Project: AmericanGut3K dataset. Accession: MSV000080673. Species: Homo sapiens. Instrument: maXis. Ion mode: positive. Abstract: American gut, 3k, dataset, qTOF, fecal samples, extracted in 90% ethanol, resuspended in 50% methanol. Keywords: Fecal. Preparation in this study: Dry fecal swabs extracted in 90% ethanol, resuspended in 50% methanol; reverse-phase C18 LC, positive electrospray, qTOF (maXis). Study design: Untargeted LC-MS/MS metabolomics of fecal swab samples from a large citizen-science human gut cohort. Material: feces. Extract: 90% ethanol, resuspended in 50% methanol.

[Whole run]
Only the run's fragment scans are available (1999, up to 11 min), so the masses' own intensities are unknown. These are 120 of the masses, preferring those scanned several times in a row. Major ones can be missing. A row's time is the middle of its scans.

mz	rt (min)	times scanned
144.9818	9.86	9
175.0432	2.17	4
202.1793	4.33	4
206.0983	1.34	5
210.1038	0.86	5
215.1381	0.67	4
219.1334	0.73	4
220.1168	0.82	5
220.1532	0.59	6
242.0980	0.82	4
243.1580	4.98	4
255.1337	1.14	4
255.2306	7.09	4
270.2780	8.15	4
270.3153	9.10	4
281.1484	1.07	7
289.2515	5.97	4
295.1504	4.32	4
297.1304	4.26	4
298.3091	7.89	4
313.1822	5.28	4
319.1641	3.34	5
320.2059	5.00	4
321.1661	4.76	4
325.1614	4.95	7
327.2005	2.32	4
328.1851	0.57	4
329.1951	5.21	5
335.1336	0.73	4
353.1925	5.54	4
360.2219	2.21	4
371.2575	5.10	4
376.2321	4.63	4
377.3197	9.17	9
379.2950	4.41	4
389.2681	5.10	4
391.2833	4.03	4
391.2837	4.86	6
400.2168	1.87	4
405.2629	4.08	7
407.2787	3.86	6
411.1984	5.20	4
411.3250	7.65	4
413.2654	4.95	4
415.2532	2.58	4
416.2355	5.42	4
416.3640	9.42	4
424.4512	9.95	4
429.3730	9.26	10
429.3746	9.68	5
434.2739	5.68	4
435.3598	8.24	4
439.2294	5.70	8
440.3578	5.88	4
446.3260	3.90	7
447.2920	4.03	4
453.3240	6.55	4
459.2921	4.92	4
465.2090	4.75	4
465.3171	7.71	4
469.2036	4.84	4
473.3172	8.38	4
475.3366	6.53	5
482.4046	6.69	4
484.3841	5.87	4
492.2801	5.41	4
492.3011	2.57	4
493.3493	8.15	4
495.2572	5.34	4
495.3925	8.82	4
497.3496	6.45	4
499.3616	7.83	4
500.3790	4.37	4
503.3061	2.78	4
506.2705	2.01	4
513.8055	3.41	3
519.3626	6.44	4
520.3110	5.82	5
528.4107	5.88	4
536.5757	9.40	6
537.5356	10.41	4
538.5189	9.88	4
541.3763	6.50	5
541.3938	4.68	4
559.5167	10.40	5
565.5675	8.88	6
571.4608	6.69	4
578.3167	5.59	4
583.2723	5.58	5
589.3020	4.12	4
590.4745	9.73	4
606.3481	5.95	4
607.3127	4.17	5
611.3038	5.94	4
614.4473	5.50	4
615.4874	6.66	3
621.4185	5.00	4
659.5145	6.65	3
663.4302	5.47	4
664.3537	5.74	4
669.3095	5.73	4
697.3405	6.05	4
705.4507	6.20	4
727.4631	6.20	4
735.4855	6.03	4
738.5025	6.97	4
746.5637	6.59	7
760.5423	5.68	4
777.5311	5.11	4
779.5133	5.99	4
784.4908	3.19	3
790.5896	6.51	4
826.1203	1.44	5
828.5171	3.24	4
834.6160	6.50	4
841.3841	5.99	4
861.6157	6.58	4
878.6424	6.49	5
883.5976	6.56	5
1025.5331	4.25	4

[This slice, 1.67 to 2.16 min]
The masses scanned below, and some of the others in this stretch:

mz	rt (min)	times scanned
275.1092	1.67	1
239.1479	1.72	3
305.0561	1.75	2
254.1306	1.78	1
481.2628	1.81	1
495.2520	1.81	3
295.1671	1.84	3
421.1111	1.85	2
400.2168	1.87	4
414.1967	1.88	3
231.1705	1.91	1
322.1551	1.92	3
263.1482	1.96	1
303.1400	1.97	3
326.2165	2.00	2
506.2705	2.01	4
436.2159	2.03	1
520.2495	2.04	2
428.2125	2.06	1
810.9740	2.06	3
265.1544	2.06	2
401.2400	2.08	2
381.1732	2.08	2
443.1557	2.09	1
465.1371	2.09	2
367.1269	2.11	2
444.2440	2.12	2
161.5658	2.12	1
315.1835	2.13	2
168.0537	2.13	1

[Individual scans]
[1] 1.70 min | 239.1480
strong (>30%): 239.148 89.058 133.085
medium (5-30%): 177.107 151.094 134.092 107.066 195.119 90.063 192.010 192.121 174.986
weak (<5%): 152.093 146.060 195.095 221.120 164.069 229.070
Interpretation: Likely pentaethylene glycol, OCCOCCOCCOCCOCCO (C10H22O6, [M+H]+). Likely class: Organooxygen compounds. A better scan would help confirm this.
Chance of each structure for C10H22O6 [M+H]+:
- pentaethylene glycol, OCCOCCOCCOCCOCCO (0.86)
- none of these (0.14)
Fragment ions:
- 89.058 = C4H9O2+ from *CCOCCO
- 133.085 = C6H13O3+ from *CCOCCOCCO
- 239.148 = C10H23O6+ (precursor)

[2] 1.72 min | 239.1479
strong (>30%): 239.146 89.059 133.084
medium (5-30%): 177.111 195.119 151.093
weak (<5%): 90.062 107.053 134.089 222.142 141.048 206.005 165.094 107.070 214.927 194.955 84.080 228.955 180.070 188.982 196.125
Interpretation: Likely pentaethylene glycol, OCCOCCOCCOCCOCCO (C10H22O6, [M+H]+). A better scan would help confirm this.
Chance of each structure for C10H22O6 [M+H]+:
- pentaethylene glycol, OCCOCCOCCOCCOCCO (0.86)
- none of these (0.14)
Fragment ions:
- 89.059 = C4H9O2+ from *CCOCCO
- 133.084 = C6H13O3+ from *CCOCCOCCO
- 239.146 = C10H23O6+ (precursor)

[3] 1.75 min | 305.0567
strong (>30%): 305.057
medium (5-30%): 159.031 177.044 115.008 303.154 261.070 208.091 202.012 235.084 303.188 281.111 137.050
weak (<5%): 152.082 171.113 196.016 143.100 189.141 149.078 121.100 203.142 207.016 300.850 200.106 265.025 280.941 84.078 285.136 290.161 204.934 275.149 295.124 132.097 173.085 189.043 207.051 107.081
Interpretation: Small ions: 107.081 C3H11N2O2+. No formula scored well. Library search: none.

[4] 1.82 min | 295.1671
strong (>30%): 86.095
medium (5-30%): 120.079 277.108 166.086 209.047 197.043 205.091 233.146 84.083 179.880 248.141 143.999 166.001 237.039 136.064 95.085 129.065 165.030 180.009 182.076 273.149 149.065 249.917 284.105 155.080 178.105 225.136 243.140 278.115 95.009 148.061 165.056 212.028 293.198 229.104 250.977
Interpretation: Best ion formula, uncertain: C15H23N2O4+. A better scan would help confirm this. Much of the strong signal is not assigned to this ion.

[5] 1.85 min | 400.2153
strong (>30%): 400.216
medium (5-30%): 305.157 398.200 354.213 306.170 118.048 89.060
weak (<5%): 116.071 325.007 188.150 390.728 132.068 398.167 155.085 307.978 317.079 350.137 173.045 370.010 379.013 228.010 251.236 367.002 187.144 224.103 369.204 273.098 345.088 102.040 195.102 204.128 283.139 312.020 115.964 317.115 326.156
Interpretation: Small ions: 155.085 C12H11+, 118.048 C4H8NO3+, 116.071 C5H10NO2+. No formula scored well. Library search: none.

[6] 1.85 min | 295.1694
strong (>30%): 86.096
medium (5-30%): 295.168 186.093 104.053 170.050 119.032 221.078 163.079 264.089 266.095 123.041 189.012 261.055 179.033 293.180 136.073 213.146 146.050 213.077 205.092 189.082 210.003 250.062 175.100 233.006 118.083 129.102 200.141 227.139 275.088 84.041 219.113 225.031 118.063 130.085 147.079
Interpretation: Small ions: 129.102 C6H13N2O+, 86.096 C5H12N+. Often a marker: 86.096 (leucine or isoleucine immonium); isomers are possible. No formula scored well. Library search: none.

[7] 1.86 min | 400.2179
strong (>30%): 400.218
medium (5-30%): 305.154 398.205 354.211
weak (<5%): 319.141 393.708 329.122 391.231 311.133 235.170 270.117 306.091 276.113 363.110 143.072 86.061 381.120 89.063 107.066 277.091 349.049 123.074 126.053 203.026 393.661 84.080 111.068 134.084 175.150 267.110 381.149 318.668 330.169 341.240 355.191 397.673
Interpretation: Precursor loses CH2O2 to 354.211. Small ions: 84.080 C5H10N+. Often a marker: 84.080 (lysine or pipecolate immonium); isomers are possible. No formula scored well. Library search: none.

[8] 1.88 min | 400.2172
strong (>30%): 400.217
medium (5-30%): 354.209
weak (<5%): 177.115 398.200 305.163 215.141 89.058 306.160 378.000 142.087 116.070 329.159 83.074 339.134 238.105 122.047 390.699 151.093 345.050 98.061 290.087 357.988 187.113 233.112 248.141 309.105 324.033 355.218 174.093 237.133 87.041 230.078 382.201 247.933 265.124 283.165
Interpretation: Best ion formula, uncertain: C16H34NO10+. The call may need more than this one scan.

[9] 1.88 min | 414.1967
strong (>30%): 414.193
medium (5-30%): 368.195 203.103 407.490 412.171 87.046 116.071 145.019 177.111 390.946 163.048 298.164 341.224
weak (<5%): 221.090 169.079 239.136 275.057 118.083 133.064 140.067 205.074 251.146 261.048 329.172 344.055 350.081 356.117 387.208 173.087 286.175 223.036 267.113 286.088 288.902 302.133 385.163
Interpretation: Small ions: 116.071 C5H10NO2+. No formula scored well. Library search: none.

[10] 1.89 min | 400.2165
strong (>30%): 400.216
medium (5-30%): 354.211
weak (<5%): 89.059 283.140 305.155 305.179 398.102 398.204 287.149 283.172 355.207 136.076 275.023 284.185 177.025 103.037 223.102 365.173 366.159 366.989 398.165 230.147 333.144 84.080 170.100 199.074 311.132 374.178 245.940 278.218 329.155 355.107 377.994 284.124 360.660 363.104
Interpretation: Small ions: 136.076 C8H10NO+, 103.037 C4H7O3+, 89.059 C4H9O2+, 84.080 C5H10N+. Often a marker: 136.076 (tyrosine immonium), 89.059 (polyethylene glycol unit); isomers are possible. No formula scored well. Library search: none.

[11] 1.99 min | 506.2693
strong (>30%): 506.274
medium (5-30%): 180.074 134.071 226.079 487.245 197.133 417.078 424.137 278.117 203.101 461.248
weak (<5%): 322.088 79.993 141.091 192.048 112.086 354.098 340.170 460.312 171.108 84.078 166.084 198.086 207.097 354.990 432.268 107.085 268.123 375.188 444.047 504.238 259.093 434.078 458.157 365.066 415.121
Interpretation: Precursor loses C2H2O3 to 432.268. Small ions: 107.085 C8H11+. No formula scored well. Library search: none.

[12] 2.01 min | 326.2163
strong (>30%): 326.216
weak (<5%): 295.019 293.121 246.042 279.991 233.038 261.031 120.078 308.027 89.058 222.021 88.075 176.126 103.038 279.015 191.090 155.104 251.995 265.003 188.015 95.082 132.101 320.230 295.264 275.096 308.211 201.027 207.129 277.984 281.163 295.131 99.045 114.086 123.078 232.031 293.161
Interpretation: Small ions: 103.038 C4H7O3+, 88.075 C4H10NO+. No formula scored well. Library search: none.

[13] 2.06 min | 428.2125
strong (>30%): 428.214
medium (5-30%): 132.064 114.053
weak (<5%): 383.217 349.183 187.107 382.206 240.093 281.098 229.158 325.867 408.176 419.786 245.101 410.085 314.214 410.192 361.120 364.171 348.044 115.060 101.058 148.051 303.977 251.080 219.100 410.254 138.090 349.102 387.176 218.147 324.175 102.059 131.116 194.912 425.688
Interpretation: Precursor loses CH2O2 to 382.206. Small ions: 132.064 C5H10NO3+. No formula scored well. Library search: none.

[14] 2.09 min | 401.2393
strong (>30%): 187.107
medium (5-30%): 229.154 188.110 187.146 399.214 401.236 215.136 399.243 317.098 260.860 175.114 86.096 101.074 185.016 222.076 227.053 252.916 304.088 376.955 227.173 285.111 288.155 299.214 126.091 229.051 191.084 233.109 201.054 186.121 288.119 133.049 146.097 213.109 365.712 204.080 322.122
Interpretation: Best ion formula, uncertain: C18H33N4O6+.

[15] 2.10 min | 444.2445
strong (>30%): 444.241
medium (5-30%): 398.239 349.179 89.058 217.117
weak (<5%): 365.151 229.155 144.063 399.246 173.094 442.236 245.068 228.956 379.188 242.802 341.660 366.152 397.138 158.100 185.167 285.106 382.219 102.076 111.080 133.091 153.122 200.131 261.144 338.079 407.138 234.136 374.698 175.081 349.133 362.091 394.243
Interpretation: Best ion formula, uncertain: C19H34N5O7+. A better scan would help confirm this.

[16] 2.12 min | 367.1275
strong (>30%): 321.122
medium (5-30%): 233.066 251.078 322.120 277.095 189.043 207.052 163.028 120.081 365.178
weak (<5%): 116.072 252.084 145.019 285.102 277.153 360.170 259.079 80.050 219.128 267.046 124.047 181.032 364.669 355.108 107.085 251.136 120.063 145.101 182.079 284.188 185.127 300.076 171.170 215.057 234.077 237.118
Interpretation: Ion C20H19N2O5+, likely [M+H]+ of C20H18N2O5; structure open. A better scan would help confirm this.
Fragment ions:
- 120.081 = C8H10N+
- 233.066 = C12H11NO4+•
- 251.078 = C12H13NO5+•
- 277.095 = C17H13N2O2+
- 321.122 = C19H17N2O3+

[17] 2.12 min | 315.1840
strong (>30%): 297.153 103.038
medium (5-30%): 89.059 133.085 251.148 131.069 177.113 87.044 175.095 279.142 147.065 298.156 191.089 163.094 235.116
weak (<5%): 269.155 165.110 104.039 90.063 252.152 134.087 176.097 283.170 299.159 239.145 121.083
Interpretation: Reads as magnesium adduct ion (MgC15H31O3S+).

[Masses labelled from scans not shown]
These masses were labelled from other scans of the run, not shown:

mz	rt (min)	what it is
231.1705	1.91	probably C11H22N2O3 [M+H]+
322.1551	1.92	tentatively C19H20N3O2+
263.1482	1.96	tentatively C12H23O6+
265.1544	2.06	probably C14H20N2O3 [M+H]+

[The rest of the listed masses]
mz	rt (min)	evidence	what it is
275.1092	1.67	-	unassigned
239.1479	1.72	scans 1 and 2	likely pentaethylene glycol, C10H22O6 [M+H]+, usually a lab contaminant
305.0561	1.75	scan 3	unassigned
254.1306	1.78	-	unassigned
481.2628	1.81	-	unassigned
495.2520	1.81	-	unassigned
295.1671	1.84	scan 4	tentatively C15H23N2O4+ (the spectrum may be mixed)
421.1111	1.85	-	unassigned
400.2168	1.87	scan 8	tentatively C16H34NO10+
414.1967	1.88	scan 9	unassigned
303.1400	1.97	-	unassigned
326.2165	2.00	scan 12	unassigned
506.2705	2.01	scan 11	unassigned
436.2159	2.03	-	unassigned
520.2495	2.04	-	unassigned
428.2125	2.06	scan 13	unassigned
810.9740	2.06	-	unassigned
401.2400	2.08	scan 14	tentatively C18H33N4O6+
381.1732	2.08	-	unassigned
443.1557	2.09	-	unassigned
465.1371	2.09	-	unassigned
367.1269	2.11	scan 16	probably C20H18N2O5 [M+H]+
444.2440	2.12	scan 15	tentatively C19H34N5O7+
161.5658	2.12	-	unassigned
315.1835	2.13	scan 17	probably a magnesium adduct ion
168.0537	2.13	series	probably an ethoxylated polymer, one of a series with steps of C2H4O